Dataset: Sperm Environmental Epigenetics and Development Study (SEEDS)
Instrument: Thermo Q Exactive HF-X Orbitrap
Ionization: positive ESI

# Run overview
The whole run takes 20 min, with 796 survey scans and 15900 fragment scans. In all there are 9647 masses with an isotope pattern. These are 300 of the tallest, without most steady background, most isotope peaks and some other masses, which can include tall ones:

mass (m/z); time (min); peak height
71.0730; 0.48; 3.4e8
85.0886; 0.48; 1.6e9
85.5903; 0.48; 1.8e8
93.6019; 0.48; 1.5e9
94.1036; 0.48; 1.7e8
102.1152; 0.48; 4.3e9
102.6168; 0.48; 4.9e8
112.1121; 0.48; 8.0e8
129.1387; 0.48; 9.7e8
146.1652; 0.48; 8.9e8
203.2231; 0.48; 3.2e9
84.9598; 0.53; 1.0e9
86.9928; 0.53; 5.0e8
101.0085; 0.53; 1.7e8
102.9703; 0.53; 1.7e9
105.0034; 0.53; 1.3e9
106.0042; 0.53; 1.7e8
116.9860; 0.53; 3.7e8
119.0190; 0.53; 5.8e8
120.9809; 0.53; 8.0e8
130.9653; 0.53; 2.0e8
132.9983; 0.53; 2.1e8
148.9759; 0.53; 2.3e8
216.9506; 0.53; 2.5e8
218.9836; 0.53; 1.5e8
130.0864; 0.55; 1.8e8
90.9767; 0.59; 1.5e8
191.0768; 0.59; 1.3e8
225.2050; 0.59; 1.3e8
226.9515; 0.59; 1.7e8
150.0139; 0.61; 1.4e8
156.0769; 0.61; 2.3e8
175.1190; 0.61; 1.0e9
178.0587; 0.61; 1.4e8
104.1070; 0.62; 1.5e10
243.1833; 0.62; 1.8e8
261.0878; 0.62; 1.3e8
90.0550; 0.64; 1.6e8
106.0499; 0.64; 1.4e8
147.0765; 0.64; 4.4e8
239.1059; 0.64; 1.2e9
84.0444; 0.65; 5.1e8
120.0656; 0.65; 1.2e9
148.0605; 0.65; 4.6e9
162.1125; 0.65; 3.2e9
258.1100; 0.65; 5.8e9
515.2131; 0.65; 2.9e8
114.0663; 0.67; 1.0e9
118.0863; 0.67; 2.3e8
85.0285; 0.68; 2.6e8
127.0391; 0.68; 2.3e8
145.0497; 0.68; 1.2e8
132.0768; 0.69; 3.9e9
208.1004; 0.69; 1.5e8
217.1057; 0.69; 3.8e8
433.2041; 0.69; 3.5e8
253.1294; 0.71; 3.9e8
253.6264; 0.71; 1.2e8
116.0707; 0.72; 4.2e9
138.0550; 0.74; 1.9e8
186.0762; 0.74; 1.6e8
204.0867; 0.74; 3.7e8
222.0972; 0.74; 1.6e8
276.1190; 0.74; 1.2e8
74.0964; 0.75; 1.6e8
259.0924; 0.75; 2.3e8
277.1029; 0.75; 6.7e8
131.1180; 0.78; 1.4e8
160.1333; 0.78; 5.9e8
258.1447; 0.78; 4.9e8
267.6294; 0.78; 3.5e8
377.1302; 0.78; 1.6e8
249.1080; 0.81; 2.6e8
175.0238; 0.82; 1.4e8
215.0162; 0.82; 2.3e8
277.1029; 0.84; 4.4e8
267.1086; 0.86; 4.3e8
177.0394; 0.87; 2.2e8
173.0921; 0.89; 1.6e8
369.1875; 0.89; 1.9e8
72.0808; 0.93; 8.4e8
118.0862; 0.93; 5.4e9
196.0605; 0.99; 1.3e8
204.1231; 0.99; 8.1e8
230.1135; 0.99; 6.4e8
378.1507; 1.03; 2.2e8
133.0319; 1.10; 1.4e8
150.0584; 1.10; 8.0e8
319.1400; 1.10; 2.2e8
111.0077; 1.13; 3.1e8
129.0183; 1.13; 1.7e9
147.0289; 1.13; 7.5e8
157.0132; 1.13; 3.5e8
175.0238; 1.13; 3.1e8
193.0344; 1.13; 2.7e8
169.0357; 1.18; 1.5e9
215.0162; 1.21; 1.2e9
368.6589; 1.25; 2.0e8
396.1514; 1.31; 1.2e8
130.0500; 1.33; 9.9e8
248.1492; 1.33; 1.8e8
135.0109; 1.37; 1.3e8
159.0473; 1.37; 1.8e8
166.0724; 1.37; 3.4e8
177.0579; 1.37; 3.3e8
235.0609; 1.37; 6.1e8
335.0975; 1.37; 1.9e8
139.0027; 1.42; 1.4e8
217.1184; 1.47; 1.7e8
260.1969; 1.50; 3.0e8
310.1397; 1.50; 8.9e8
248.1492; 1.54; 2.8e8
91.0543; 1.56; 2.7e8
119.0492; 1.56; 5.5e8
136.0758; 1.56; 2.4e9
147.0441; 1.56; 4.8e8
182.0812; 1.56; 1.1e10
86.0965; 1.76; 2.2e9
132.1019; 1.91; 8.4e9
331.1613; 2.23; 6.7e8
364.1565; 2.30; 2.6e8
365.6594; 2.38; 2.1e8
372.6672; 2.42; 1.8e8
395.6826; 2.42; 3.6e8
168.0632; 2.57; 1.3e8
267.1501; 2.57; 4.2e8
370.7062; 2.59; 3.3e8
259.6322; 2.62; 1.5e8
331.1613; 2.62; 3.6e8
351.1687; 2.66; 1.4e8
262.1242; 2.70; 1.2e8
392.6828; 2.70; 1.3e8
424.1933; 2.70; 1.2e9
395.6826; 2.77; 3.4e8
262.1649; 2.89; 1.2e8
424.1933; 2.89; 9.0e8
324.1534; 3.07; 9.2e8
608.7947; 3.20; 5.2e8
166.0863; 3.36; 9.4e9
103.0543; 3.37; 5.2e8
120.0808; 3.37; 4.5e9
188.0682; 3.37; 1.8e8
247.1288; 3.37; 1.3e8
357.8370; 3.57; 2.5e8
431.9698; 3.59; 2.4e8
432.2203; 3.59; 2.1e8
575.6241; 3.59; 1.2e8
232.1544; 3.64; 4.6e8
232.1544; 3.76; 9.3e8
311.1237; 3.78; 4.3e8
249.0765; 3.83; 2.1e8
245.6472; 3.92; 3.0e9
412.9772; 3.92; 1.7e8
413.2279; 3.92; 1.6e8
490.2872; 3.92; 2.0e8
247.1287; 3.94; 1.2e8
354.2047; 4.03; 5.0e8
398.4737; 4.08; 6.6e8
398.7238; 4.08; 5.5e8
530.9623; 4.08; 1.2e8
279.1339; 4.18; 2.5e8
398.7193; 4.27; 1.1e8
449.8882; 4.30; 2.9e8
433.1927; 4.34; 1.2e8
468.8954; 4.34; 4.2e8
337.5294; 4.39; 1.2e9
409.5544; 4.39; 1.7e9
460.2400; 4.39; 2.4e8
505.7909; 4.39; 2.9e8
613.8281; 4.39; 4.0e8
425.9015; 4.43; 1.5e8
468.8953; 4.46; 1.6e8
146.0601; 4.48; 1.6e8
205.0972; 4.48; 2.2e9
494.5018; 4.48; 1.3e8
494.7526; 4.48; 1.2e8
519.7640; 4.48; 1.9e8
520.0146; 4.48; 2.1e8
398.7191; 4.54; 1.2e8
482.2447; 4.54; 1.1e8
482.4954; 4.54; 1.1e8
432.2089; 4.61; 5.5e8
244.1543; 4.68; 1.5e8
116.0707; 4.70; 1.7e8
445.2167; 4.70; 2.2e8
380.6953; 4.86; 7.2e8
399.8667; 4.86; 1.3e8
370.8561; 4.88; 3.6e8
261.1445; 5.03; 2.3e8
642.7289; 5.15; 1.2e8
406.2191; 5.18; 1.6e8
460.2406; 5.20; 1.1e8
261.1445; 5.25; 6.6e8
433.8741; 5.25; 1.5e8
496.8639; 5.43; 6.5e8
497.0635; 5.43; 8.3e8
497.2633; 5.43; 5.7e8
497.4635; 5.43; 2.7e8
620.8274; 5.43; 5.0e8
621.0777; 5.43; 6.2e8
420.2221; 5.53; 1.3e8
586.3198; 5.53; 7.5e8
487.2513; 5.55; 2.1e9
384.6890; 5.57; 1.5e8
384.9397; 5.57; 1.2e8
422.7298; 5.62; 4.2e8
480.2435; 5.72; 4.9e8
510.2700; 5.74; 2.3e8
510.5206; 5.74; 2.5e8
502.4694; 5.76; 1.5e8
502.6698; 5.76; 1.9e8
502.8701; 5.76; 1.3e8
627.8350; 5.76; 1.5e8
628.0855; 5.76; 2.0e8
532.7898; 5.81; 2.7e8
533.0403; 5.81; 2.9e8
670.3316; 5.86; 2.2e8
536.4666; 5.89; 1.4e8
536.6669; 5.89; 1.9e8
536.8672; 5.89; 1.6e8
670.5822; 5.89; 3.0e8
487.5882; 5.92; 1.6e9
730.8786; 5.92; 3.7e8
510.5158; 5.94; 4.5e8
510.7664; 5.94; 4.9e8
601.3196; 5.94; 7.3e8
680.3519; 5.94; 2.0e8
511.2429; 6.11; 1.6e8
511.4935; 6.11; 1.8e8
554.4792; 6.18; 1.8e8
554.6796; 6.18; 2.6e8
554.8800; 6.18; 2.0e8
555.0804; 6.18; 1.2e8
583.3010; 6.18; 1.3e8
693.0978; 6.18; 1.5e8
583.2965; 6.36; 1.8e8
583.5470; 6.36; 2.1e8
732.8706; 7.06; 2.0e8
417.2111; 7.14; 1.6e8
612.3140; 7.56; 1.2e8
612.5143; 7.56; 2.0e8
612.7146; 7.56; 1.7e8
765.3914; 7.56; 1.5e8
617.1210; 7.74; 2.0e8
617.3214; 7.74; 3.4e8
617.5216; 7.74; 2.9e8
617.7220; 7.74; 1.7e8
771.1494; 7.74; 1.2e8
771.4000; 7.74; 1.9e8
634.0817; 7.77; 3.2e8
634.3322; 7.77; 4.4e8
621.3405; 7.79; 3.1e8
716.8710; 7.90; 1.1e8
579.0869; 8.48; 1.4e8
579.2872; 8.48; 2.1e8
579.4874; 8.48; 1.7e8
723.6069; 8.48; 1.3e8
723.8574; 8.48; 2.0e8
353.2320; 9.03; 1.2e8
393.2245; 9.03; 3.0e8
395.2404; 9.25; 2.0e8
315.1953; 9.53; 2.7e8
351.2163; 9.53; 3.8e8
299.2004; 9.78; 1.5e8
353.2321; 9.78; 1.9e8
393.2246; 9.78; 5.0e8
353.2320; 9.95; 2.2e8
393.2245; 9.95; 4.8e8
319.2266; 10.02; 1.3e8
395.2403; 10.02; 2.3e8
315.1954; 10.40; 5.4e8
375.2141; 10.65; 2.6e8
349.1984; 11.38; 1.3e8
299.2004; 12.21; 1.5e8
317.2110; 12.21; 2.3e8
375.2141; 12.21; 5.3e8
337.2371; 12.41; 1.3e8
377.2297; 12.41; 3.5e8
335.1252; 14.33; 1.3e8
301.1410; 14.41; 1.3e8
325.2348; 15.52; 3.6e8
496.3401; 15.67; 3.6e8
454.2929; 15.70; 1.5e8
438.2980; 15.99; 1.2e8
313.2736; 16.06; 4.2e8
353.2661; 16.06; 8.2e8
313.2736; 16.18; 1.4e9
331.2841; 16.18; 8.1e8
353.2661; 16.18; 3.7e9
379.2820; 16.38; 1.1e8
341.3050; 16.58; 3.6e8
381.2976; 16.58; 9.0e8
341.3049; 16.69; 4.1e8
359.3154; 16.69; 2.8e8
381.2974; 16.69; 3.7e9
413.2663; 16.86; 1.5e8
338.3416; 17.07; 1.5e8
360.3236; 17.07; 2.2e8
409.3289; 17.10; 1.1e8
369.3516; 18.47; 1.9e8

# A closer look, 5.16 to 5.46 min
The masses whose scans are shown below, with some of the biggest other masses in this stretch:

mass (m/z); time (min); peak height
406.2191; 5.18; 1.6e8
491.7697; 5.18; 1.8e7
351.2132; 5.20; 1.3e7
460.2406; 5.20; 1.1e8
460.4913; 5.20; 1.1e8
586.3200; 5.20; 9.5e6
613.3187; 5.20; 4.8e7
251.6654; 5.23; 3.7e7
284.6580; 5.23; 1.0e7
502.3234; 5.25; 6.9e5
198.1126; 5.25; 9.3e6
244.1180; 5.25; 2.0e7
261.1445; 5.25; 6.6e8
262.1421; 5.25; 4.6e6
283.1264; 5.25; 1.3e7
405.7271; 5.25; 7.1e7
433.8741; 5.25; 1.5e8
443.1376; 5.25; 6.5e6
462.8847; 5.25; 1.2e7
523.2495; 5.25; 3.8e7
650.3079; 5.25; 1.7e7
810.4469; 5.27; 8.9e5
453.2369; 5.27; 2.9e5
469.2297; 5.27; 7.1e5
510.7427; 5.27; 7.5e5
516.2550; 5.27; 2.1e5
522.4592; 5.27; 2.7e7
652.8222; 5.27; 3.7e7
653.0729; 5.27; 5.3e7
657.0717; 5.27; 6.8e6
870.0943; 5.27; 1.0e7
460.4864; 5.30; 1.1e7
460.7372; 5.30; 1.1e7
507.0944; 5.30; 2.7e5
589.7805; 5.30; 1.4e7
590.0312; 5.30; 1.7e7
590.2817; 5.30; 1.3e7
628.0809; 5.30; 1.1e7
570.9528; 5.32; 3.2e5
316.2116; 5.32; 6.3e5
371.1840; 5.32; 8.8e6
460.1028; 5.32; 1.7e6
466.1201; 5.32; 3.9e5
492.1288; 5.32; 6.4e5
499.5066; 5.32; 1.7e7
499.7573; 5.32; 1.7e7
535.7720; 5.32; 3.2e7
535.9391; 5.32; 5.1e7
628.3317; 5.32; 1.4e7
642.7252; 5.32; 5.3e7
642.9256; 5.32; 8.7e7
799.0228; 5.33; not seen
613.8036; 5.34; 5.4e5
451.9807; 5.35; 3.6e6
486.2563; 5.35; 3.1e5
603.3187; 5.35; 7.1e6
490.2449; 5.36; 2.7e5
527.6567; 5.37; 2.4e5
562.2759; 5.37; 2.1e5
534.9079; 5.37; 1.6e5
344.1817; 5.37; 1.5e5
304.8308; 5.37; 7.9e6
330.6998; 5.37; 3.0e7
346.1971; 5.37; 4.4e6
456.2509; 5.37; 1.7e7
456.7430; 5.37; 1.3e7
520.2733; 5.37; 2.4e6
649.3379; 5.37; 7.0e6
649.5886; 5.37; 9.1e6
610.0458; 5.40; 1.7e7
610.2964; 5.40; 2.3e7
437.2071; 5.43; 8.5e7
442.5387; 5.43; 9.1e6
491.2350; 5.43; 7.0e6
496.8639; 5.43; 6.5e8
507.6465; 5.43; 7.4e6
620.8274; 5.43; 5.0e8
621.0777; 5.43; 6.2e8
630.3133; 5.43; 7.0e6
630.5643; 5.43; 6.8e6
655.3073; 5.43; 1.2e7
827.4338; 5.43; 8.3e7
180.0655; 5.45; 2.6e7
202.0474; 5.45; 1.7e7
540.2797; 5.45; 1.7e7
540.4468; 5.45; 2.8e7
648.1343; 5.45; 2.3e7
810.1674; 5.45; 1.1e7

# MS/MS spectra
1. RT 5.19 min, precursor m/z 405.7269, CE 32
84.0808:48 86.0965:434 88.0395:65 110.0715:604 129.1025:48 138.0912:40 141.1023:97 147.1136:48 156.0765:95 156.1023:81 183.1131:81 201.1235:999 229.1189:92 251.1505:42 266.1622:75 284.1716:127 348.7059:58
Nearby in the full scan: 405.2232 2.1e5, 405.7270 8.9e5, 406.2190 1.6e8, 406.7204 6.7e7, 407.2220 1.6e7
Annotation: Small ions: 156.1023 C8H14NO2+, 156.0765 C6H10N3O2+, 141.1023 C7H13N2O+, 110.0715 C5H8N3+, 88.0395 C3H6NO2+, 86.0965 C5H12N+. The spectrum may be mixed.

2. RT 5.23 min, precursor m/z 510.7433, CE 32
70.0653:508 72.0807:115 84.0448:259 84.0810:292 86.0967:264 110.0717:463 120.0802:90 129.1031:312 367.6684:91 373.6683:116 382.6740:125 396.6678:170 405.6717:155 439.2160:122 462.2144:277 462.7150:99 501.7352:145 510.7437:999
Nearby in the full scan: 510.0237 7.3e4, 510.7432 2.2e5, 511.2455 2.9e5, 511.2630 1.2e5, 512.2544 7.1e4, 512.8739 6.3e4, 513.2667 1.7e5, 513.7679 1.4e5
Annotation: Small ions: 110.0717 C5H8N3+, 86.0967 C5H12N+, 84.0810 C5H10N+, 84.0448 C4H6NO+, 72.0807 C4H10N+, 70.0653 C4H8N+. The spectrum may be mixed.

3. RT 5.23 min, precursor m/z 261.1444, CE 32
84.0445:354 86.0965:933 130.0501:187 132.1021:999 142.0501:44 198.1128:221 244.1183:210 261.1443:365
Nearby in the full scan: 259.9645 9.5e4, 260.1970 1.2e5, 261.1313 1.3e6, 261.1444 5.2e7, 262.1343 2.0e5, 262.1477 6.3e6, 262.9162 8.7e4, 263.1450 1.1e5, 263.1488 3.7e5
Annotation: gamma-Glutamylleucine, C11H20N2O5, [M+H]+, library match (level 2). SMILES O=C(O)C(N)CCC(O)=NC(CC(C)C)C(=O)O Regioisomers cannot be ruled out by MS2. Class: Carboxylic acids and derivatives.
Peak assignments:
261.1443: C11H21N2O5+ precursor
244.1183: C11H18NO5+ (NH3 lost)
198.1128: C10H16NO3+ (CH5NO2 lost)
142.0501: C6H8NO3+
132.1021: C6H14NO2+
130.0501: C5H8NO3+
86.0965: C5H12N+
84.0445: C4H6NO+

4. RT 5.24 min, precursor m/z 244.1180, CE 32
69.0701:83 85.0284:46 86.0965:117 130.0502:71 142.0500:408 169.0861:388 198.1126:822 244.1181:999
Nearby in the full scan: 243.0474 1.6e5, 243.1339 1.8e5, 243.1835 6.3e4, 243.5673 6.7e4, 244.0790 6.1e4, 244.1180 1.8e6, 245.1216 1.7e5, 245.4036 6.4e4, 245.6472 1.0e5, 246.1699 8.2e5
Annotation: Elutes with scan 3, and together they fit one molecule, C11H20N2O5, as [M+H]+ there and [M+H-NH3]+ here. That would make the ion C11H18NO5+.
Peak assignments:
244.1181: C11H18NO5+ precursor
198.1126: C10H16NO3+ (CH2O2 lost)
169.0861: C9H13O3+ (C2H5NO2 lost)
142.0500: C6H8NO3+
130.0502: C5H8NO3+
86.0965: C5H12N+
85.0284: C4H5O2+
69.0701: C5H9+

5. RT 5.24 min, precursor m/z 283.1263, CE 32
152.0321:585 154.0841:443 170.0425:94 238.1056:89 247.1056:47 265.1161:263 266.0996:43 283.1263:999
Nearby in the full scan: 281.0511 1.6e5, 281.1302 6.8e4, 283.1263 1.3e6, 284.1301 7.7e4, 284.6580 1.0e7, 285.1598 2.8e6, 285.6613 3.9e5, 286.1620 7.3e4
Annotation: Appears at about the same time as scan 3, and together they fit one molecule, C11H20N2O5, as [M+H]+ there and [M+Na]+ here. [M+Na]+ of C11H20N2O5; a weak lead is gamma-Glutamylleucine, CC(C)CC(NC(=O)CCC(N)C(=O)O)C(=O)O or something close to it. (p = 0.54). Likely class: Carboxylic acids and derivatives.
Ranked candidates for C11H20N2O5 [M+Na]+:
gamma-Glutamylleucine, CC(C)CC(NC(=O)CCC(N)C(=O)O)C(=O)O 0.15
gamma-Glu-Ile, CCC(C)C(NC(=O)CCC(N)C(=O)O)C(=O)O 0.05
something else 0.80
Peak assignments:
283.1263: C11H20N2NaO5+ precursor
266.0996: C11H17NNaO5+ (NH3 lost)
265.1161: C11H18N2NaO4+ (H2O lost)
238.1056: C10H17NNaO4+ (CH3NO lost)
170.0425: C5H9NNaO4+
154.0841: C6H13NNaO2+
152.0321: C5H7NNaO3+

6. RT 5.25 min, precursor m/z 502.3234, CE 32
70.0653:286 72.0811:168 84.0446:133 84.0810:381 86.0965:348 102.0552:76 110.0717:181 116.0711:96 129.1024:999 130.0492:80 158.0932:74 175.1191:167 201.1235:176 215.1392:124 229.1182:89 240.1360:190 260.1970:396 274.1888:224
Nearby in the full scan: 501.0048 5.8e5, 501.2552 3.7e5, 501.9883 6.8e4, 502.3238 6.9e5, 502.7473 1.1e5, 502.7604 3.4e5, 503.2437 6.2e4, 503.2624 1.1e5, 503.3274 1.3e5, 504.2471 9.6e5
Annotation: Likely formula C23H43N5O7 ([M+H]+, ion C23H44N5O7+). (p = 0.99).
Peak assignments:
260.1970: C12H26N3O3+
240.1360: C13H20O4+•
229.1182: C10H17N2O4+
215.1392: C10H19N2O3+
201.1235: C9H17N2O3+
175.1191: C6H15N4O2+
158.0932: C6H12N3O2+
130.0492: C5H8NO3+
129.1024: C6H13N2O+
116.0711: C5H10NO2+
110.0717: C5H8N3+
102.0552: C4H8NO2+
86.0965: C5H12N+
84.0810: C5H10N+
84.0446: C4H6NO+
72.0811: C4H10N+
70.0653: C4H8N+

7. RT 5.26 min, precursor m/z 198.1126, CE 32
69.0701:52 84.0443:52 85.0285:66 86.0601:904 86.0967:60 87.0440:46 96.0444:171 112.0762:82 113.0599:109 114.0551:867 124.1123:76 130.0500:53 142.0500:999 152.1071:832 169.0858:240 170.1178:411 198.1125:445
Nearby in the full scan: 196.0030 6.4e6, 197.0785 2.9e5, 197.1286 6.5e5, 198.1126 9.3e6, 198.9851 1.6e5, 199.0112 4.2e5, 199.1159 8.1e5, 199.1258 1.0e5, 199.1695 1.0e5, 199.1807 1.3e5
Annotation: Appears at about the same time as scan 3, which has this ion among its fragments, so it may be a piece broken off in the ion source. Going by this scan only: Ion formula C10H16NO3+; adduct and structure open. (p = 0.99).
Peak assignments:
198.1125: C10H16NO3+ precursor
170.1178: C9H16NO2+ (CO lost)
169.0858: C9H13O3+ (CH3N lost)
152.1071: C9H14NO+ (CH2O2 lost)
142.0500: C6H8NO3+ (C4H8 lost)
130.0500: C5H8NO3+ (C5H8 lost)
124.1123: C8H14N+ (C2H2O3 lost)
114.0551: C5H8NO2+ (C5H8O lost)
113.0599: C6H9O2+ (C4H7NO lost)
112.0762: C6H10NO+ (C4H6O2 lost)
96.0444: C5H6NO+
87.0440: C4H7O2+
86.0967: C5H12N+
86.0601: C4H8NO+
85.0285: C4H5O2+
84.0443: C4H6NO+
69.0701: C5H9+

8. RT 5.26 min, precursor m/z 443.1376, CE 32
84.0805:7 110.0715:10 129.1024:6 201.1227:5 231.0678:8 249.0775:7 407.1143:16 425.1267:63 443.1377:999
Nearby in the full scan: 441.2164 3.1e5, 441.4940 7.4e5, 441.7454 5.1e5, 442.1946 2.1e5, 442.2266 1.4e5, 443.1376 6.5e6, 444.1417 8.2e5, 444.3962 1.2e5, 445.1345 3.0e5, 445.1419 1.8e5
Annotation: Ranked ion formulas (unconfirmed): C22H16FN8O2+ 0.50. Mass differences fit H2O to 425.1267. Small ions: 129.1024 C6H13N2O+, 110.0715 C5H8N3+, 84.0805 C5H10N+.

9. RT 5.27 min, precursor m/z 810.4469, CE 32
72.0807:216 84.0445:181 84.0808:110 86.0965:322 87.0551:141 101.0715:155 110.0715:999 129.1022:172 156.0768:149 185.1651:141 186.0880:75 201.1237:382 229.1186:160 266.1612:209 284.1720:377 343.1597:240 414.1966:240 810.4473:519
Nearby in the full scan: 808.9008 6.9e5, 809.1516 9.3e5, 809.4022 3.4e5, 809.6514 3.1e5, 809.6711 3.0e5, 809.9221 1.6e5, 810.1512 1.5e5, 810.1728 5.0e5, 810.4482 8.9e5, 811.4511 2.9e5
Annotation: Likely formula C35H59N11O11 ([M+H]+, ion C35H60N11O11+). (p = 0.76).
Peak assignments:
810.4473: C35H60N11O11+ precursor
284.1720: C12H22N5O3+
266.1612: C12H20N5O2+
229.1186: C10H17N2O4+
201.1237: C9H17N2O3+
186.0880: C7H12N3O3+
185.1651: C10H21N2O+
156.0768: C6H10N3O2+
129.1022: C6H13N2O+
110.0715: C5H8N3+
101.0715: C4H9N2O+
87.0551: C3H7N2O+
86.0965: C5H12N+
84.0808: C5H10N+
84.0445: C4H6NO+
72.0807: C4H10N+

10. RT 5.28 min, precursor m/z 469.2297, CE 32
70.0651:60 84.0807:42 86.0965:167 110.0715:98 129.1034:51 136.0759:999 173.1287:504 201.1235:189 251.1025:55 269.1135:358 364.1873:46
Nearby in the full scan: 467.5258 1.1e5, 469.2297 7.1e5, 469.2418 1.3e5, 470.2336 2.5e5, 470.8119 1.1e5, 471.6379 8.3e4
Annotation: Likely formula C21H32N4O8 ([M+H]+, ion C21H33N4O8+). (p = 0.99). Likely class: Polypeptides.
Peak assignments:
364.1873: C18H26N3O5+
269.1135: C12H17N2O5+
251.1025: C12H15N2O4+
201.1235: C9H17N2O3+
173.1287: C8H17N2O2+
136.0759: C8H10NO+
110.0715: C5H8N3+
86.0965: C5H12N+
84.0807: C5H10N+
70.0651: C4H8N+

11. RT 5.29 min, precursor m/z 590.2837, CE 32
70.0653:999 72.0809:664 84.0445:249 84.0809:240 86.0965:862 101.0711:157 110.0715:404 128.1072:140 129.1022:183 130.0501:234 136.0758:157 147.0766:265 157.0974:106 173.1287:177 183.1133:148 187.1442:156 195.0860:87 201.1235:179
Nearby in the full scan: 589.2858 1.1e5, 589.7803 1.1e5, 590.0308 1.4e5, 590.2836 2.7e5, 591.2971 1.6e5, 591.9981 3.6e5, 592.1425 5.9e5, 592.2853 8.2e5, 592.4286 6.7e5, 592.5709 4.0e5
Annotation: Small ions: 173.1287 C8H17N2O2+, 157.0974 C7H13N2O2+, 147.0766 C5H11N2O3+, 136.0758 C8H10NO+, 130.0501 C5H8NO3+, 129.1022 C6H13N2O+, 128.1072 C7H14NO+, 110.0715 C5H8N3+, 101.0711 C4H9N2O+, 86.0965 C5H12N+, 84.0809 C5H10N+, 84.0445 C4H6NO+, 72.0809 C4H10N+, 70.0653 C4H8N+.

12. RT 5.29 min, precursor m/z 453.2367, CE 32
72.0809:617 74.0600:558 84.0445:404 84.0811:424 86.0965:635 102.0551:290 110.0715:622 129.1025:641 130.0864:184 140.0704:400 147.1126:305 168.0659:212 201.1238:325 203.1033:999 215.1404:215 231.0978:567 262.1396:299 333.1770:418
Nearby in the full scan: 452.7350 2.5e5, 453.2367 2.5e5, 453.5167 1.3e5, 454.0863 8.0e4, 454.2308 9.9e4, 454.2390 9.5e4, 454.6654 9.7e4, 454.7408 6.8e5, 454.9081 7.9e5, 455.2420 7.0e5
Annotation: Small ions: 168.0659 C8H10NO3+, 147.1126 C6H15N2O2+, 140.0704 C7H10NO2+, 130.0864 C6H12NO2+, 129.1025 C6H13N2O+, 110.0715 C5H8N3+, 102.0551 C4H8NO2+, 86.0965 C5H12N+, 84.0811 C5H10N+, 84.0445 C4H6NO+, 74.0600 C3H8NO+, 72.0809 C4H10N+. The spectrum may be mixed.

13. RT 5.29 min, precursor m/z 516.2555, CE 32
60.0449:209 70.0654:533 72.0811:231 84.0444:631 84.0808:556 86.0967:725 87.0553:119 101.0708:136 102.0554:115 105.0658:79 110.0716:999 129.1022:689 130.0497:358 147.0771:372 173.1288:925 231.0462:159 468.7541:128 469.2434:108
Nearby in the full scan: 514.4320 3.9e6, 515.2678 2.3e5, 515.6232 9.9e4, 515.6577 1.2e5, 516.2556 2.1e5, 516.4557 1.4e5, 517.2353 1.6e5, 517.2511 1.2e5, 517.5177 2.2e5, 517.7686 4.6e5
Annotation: Ranked ion formulas (unconfirmed): C23H38N3O10+ 0.53. If right, neutral C23H37N3O10, [M+H]+. Assuming C23H38N3O10+: peaks explained: 231.0462 C4H11N2O9+, 173.1288 C8H17N2O2+, 147.0771 C5H11N2O3+, 130.0497 C5H8NO3+, 129.1022 C6H13N2O+, 110.0716 C5H8N3+, 105.0658 C3H9N2O2+, 102.0554 C4H8NO2+, 101.0708 C4H9N2O+, 87.0553 C3H7N2O+, 86.0967 C5H12N+, 84.0808 C5H10N+, 84.0444 C4H6NO+, 72.0811 C4H10N+, 70.0654 C4H8N+, 60.0449 C2H6NO+. The spectrum may be mixed.

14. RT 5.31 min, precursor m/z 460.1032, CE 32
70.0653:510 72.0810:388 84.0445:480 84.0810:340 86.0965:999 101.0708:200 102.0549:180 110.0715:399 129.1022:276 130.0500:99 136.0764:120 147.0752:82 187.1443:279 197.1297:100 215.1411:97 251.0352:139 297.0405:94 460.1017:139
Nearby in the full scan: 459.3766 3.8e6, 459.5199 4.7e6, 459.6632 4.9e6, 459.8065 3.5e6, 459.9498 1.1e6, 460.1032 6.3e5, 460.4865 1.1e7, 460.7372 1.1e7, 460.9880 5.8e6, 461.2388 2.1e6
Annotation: Ranked ion formulas (unconfirmed): C17H24N3O8P2+ 0.21. Small ions: 136.0764 C8H10NO+, 130.0500 C5H8NO3+, 129.1022 C6H13N2O+, 110.0715 C5H8N3+, 102.0549 C4H8NO2+, 101.0708 C4H9N2O+, 86.0965 C5H12N+, 84.0810 C5H10N+, 84.0445 C4H6NO+, 72.0810 C4H10N+, 70.0653 C4H8N+. The spectrum may be mixed.

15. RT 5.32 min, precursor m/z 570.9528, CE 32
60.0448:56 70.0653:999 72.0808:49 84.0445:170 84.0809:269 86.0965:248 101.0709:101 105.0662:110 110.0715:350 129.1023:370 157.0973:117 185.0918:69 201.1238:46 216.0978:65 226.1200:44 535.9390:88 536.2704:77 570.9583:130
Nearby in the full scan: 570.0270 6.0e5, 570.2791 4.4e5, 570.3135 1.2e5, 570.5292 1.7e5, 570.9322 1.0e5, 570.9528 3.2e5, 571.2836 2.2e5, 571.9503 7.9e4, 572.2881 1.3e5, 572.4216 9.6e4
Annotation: Small ions: 157.0973 C7H13N2O2+, 129.1023 C6H13N2O+, 110.0715 C5H8N3+, 105.0662 C3H9N2O2+, 101.0709 C4H9N2O+, 86.0965 C5H12N+, 84.0809 C5H10N+, 84.0445 C4H6NO+, 70.0653 C4H8N+, 60.0448 C2H6NO+. The spectrum may be mixed.

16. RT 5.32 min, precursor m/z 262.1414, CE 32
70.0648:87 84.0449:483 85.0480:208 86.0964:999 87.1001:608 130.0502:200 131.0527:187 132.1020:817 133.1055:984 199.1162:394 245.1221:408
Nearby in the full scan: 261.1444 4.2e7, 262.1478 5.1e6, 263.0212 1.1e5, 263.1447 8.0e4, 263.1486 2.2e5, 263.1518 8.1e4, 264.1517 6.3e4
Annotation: Small ions: 132.1020 C6H14NO2+, 130.0502 C5H8NO3+, 86.0964 C5H12N+, 84.0449 C4H6NO+, 70.0648 C4H8N+. The spectrum may be mixed.

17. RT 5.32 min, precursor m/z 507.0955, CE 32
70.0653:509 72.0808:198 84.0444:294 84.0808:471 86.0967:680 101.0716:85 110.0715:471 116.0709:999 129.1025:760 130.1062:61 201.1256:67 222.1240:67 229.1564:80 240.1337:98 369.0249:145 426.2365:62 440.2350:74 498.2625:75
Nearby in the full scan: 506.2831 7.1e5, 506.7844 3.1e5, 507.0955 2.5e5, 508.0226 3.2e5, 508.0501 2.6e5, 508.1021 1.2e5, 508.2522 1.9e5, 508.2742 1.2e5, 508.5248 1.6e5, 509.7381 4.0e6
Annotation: Small ions: 129.1025 C6H13N2O+, 116.0709 C5H10NO2+, 110.0715 C5H8N3+, 101.0716 C4H9N2O+, 86.0967 C5H12N+, 84.0808 C5H10N+, 84.0444 C4H6NO+, 72.0808 C4H10N+, 70.0653 C4H8N+. The spectrum may be mixed.

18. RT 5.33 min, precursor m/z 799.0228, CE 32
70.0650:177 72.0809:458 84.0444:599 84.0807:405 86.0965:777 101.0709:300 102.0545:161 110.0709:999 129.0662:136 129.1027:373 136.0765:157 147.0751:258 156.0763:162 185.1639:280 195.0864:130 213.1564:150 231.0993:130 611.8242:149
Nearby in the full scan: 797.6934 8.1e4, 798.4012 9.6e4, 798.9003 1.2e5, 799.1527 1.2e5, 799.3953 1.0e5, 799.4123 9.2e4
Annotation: Small ions: 156.0763 C6H10N3O2+, 129.1027 C6H13N2O+, 129.0662 C5H9N2O2+, 110.0709 C5H8N3+, 102.0545 C4H8NO2+, 101.0709 C4H9N2O+, 86.0965 C5H12N+, 84.0807 C5H10N+, 84.0444 C4H6NO+, 72.0809 C4H10N+, 70.0650 C4H8N+.

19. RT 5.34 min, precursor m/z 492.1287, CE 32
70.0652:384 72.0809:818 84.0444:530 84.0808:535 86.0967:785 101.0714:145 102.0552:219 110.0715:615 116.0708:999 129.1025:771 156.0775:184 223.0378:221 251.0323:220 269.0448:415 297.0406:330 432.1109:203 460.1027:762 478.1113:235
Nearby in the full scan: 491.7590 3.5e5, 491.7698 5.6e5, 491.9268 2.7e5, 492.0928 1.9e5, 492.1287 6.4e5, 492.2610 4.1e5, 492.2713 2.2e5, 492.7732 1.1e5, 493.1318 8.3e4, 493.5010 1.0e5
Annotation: Ranked ion formulas (unconfirmed): C18H26N3O11S+ 0.08. Mass differences fit CH4O to 460.1027. Small ions: 129.1025 C6H13N2O+, 116.0708 C5H10NO2+, 110.0715 C5H8N3+, 102.0552 C4H8NO2+, 101.0714 C4H9N2O+, 86.0967 C5H12N+, 84.0808 C5H10N+, 84.0444 C4H6NO+, 72.0809 C4H10N+, 70.0652 C4H8N+. The spectrum may be mixed.

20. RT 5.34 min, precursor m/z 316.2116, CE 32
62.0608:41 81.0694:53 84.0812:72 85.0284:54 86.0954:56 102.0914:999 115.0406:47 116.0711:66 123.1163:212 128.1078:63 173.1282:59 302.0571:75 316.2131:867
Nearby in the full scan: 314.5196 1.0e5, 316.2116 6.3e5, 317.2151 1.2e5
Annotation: Likely formula C16H29NO5 ([M+H]+, ion C16H30NO5+). (p = 0.88). Likely class: Fatty Acyls.
Ranked candidates for C16H29NO5 [M+H]+:
COC(=O)CCC(=O)OCCN1C(C)(C)CC(O)CC1(C)C 0.11
CC1(C)CC(OC(=O)CCCC(=O)O)CC(C)(C)N1CCO (in silico) 0.03
COC(=O)CCC(=O)OC1CC(C)(C)N(CCO)C(C)(C)C1 (in silico) 0.03
something else 0.83
Peak assignments:
316.2131: C16H30NO5+ precursor
128.1078: C7H14NO+
123.1163: C9H15+
116.0711: C5H10NO2+
102.0914: C5H12NO+
85.0284: C4H5O2+
84.0812: C5H10N+
81.0694: C6H9+
62.0608: C2H8NO+

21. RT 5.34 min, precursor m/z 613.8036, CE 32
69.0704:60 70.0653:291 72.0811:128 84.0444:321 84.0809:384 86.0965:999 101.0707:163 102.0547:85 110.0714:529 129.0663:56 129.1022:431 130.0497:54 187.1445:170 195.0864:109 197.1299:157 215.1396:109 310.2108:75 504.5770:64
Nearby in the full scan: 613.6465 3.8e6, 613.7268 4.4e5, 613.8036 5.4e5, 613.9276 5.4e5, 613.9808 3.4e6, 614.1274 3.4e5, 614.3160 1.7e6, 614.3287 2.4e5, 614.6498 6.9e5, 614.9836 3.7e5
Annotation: Small ions: 130.0497 C5H8NO3+, 129.1022 C6H13N2O+, 129.0663 C5H9N2O2+, 110.0714 C5H8N3+, 102.0547 C4H8NO2+, 101.0707 C4H9N2O+, 86.0965 C5H12N+, 84.0809 C5H10N+, 84.0444 C4H6NO+, 72.0811 C4H10N+, 70.0653 C4H8N+, 69.0704 C5H9+. The spectrum may be mixed.

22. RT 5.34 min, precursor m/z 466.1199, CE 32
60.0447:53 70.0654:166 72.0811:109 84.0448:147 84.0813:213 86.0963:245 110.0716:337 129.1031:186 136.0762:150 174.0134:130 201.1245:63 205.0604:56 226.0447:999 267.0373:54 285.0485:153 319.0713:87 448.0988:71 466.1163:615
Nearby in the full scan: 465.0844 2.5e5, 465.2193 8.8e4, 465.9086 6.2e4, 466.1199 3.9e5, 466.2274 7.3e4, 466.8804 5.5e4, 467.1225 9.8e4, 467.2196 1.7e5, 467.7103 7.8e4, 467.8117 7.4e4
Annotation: Small ions: 136.0762 C8H10NO+, 110.0716 C5H8N3+, 86.0963 C5H12N+, 84.0813 C5H10N+, 84.0448 C4H6NO+, 72.0811 C4H10N+, 70.0654 C4H8N+, 60.0447 C2H6NO+.

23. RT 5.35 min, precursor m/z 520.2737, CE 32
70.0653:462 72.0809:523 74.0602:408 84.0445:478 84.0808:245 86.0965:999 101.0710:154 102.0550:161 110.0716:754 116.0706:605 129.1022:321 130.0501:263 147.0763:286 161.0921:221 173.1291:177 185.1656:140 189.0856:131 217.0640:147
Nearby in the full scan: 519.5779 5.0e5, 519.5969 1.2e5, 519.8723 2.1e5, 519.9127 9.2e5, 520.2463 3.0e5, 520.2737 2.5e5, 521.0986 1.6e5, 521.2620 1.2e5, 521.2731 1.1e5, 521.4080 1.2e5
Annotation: Small ions: 173.1291 C8H17N2O2+, 161.0921 C6H13N2O3+, 147.0763 C5H11N2O3+, 130.0501 C5H8NO3+, 129.1022 C6H13N2O+, 116.0706 C5H10NO2+, 110.0716 C5H8N3+, 102.0550 C4H8NO2+, 101.0710 C4H9N2O+, 86.0965 C5H12N+, 84.0808 C5H10N+, 84.0445 C4H6NO+, 74.0602 C3H8NO+, 72.0809 C4H10N+, 70.0653 C4H8N+. The spectrum may be mixed.

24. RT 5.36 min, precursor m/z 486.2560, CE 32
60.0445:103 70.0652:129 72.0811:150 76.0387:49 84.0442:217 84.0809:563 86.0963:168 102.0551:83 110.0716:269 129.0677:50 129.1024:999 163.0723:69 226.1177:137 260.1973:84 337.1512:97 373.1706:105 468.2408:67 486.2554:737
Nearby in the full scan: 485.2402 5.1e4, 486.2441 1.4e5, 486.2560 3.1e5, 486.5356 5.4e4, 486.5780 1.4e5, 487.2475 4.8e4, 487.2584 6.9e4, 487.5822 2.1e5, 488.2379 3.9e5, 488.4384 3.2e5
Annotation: Best ion formula, uncertain: C21H36N5O8+. (p = 0.57) The spectrum may be mixed.
Peak assignments:
486.2554: C21H36N5O8+ precursor
337.1512: C15H21N4O5+
260.1973: C12H26N3O3+
163.0723: C5H11N2O4+
129.1024: C6H13N2O+
110.0716: C5H8N3+
102.0551: C4H8NO2+
86.0963: C5H12N+
84.0809: C5H10N+
84.0442: C4H6NO+
76.0387: C2H6NO2+
72.0811: C4H10N+
70.0652: C4H8N+
60.0445: C2H6NO+

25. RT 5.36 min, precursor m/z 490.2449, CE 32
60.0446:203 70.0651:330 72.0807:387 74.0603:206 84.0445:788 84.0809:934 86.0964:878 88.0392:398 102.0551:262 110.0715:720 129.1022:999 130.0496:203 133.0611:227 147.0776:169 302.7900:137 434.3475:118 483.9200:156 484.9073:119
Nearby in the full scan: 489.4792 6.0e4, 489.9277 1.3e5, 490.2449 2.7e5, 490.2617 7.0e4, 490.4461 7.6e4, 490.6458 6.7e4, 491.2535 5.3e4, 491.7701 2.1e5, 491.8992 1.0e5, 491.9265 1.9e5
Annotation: Ranked ion formulas (unconfirmed): C27H32N5O4+ 0.15. Small ions: 130.0496 C5H8NO3+, 129.1022 C6H13N2O+, 110.0715 C5H8N3+, 102.0551 C4H8NO2+, 88.0392 C3H6NO2+, 86.0964 C5H12N+, 84.0809 C5H10N+, 84.0445 C4H6NO+, 74.0603 C3H8NO+, 72.0807 C4H10N+, 70.0651 C4H8N+, 60.0446 C2H6NO+. The spectrum may be mixed.

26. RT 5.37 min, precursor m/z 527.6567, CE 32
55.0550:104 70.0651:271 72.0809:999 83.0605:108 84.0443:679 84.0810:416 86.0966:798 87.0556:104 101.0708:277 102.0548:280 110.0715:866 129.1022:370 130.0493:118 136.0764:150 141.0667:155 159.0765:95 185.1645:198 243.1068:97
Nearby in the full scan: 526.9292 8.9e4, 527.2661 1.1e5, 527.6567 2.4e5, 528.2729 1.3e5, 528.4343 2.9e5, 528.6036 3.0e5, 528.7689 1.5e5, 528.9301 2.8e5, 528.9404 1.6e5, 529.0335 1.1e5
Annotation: Small ions: 159.0765 C6H11N2O3+, 136.0764 C8H10NO+, 129.1022 C6H13N2O+, 110.0715 C5H8N3+, 102.0548 C4H8NO2+, 101.0708 C4H9N2O+, 87.0556 C3H7N2O+, 86.0966 C5H12N+, 84.0810 C5H10N+, 84.0443 C4H6NO+, 83.0605 C4H7N2+, 72.0809 C4H10N+, 70.0651 C4H8N+. The spectrum may be mixed.

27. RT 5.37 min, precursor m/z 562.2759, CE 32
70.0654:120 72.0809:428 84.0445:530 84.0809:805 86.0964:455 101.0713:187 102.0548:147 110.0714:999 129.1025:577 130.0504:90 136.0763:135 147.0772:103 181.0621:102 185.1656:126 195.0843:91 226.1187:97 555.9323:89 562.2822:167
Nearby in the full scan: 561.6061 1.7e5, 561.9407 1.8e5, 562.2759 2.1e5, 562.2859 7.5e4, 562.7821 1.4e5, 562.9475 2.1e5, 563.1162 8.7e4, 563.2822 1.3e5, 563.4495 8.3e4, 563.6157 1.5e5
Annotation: Ranked ion formulas (unconfirmed): C28H40N3O9+ 0.27. Small ions: 136.0763 C8H10NO+, 130.0504 C5H8NO3+, 129.1025 C6H13N2O+, 110.0714 C5H8N3+, 102.0548 C4H8NO2+, 101.0713 C4H9N2O+, 86.0964 C5H12N+, 84.0809 C5H10N+, 84.0445 C4H6NO+, 72.0809 C4H10N+, 70.0654 C4H8N+. The spectrum may be mixed.

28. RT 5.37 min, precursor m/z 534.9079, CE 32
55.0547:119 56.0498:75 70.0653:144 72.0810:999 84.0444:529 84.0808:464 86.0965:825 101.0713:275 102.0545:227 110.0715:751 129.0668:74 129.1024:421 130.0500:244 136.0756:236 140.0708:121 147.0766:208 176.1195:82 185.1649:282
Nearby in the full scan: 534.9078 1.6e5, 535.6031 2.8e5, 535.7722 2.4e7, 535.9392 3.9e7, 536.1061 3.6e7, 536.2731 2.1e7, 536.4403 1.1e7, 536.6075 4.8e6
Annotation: Small ions: 147.0766 C5H11N2O3+, 140.0708 C7H10NO2+, 136.0756 C8H10NO+, 130.0500 C5H8NO3+, 129.1024 C6H13N2O+, 110.0715 C5H8N3+, 102.0545 C4H8NO2+, 101.0713 C4H9N2O+, 86.0965 C5H12N+, 84.0808 C5H10N+, 84.0444 C4H6NO+, 72.0810 C4H10N+, 70.0653 C4H8N+, 56.0498 C3H6N+, 55.0547 C4H7+. The spectrum may be mixed.

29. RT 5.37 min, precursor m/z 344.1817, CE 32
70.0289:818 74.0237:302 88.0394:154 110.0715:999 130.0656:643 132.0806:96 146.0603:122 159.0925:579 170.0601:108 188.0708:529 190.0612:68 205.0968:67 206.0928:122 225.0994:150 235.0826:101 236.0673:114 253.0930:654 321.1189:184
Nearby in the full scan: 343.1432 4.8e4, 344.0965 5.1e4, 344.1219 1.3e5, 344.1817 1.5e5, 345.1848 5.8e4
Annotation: Best ion formula, uncertain: C15H26N3O6+. The call may need more than this one scan. (p = 0.76) The spectrum may be mixed.
Peak assignments:
236.0673: C12H12O5+•
225.0994: C11H15NO4+•
188.0708: C11H10NO2+
170.0601: C11H8NO+
159.0925: C10H11N2+
146.0603: C9H8NO+
132.0806: C9H10N+
130.0656: C9H8N+
110.0715: C5H8N3+
88.0394: C3H6NO2+
74.0237: C2H4NO2+
70.0289: C3H4NO+

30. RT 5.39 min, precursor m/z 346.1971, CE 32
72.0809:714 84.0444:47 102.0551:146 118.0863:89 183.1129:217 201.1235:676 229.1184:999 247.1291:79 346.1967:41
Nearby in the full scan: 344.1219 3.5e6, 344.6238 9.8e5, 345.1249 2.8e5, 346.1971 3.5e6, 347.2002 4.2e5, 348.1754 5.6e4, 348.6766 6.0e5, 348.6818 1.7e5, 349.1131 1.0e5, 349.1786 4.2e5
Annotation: Likely formula C15H27N3O6 ([M+H]+, ion C15H28N3O6+). (p = 1.00).
Ranked candidates for C15H27N3O6 [M+H]+:
Val-Glu-Val, CC(C)C(N)C(=O)NC(CCC(=O)O)C(=O)NC(C(=O)O)C(C)C 0.28
Glu-Val-Val, CC(C)C(NC(=O)C(NC(=O)C(N)CCC(=O)O)C(C)C)C(=O)O 0.10
something else 0.62
Peak assignments:
346.1967: C15H28N3O6+ precursor
247.1291: C10H19N2O5+ (C5H9NO lost)
229.1184: C10H17N2O4+
201.1235: C9H17N2O3+
183.1129: C9H15N2O2+
118.0863: C5H12NO2+
102.0551: C4H8NO2+
84.0444: C4H6NO+
72.0809: C4H10N+

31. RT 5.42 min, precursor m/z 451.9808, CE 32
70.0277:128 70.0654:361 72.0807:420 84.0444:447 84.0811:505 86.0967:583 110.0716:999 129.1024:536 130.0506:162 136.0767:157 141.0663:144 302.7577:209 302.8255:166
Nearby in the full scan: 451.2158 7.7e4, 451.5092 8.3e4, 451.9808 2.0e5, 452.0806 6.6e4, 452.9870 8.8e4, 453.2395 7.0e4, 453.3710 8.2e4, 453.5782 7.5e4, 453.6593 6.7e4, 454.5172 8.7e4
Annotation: Small ions: 141.0663 C6H9N2O2+, 129.1024 C6H13N2O+, 110.0716 C5H8N3+, 86.0967 C5H12N+, 84.0811 C5H10N+, 84.0444 C4H6NO+, 72.0807 C4H10N+, 70.0654 C4H8N+.

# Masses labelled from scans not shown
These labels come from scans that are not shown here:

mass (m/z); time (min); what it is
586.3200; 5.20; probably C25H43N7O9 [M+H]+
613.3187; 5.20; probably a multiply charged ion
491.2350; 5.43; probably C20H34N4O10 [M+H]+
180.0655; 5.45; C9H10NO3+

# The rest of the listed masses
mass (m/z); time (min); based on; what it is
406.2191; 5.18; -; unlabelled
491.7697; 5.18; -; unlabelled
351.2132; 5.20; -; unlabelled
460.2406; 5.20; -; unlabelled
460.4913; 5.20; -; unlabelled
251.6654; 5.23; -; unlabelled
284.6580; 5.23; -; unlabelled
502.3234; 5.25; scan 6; probably C23H43N5O7 [M+H]+
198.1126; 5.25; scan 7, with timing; C10H16NO3+, probably an in-source fragment of the molecule that gives 261.1445 (putatively gamma-Glutamylleucine or an isomer)
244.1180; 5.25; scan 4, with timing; probably [M+H-NH3]+ of the molecule that gives 261.1445 (putatively gamma-Glutamylleucine or an isomer)
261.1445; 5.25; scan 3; putatively gamma-Glutamylleucine or an isomer, C11H20N2O5 [M+H]+
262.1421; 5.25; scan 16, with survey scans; probably an isotope peak of 261.1445
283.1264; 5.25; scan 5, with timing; probably [M+Na]+ of the molecule that gives 261.1445 (putatively gamma-Glutamylleucine or an isomer)
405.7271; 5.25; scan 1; unlabelled
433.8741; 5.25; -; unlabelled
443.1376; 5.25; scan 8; unlabelled
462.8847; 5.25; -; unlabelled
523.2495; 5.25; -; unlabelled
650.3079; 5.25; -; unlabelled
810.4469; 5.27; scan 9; probably C35H59N11O11 [M+H]+
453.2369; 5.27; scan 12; unlabelled
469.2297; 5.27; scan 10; probably C21H32N4O8 [M+H]+
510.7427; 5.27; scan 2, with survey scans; probably an isotope peak of 509.7383
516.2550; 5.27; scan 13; unlabelled
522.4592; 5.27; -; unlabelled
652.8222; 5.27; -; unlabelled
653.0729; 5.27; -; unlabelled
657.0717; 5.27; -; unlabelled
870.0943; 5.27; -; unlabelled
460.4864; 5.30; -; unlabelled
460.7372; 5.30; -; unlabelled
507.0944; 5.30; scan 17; unlabelled
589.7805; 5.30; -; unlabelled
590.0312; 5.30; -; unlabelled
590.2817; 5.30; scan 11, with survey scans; probably an isotope peak of 589.7805
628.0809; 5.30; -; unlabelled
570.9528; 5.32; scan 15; unlabelled
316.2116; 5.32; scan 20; probably C16H29NO5 [M+H]+
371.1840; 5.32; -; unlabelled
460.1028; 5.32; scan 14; unlabelled
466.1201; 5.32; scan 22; unlabelled
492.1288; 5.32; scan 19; unlabelled
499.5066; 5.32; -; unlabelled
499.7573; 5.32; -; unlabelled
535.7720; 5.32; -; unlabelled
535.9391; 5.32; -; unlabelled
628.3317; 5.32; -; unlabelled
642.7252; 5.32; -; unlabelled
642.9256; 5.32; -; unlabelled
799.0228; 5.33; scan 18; unlabelled
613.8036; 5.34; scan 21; unlabelled
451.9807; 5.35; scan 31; unlabelled
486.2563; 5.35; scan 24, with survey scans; probably an isotope peak of 485.2540, and not the ion that its scan alone suggests
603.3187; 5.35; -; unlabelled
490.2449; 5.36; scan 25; unlabelled
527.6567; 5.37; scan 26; unlabelled
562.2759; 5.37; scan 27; unlabelled
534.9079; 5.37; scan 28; unlabelled
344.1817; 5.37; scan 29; tentatively C15H26N3O6+ (the spectrum may be mixed)
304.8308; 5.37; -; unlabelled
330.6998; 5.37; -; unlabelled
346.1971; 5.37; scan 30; probably C15H27N3O6 [M+H]+
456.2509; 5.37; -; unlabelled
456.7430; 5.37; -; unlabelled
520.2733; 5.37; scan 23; unlabelled
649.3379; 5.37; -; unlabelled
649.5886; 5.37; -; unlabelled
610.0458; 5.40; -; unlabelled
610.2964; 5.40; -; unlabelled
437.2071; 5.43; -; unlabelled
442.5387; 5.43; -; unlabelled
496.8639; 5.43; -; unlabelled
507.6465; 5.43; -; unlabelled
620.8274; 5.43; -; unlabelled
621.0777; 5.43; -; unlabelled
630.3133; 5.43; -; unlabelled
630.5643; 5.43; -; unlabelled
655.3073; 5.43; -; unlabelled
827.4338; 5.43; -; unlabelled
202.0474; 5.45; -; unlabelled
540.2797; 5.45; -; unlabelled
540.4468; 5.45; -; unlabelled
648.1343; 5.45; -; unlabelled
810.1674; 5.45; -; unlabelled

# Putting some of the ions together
- At 5.25 min, 4 masses probably come from one molecule, putatively gamma-Glutamylleucine or an isomer (C11H20N2O5): 261.1445 [M+H]+, 283.1264 [M+Na]+, 244.1180 [M+H-NH3]+ and 198.1126 fragment.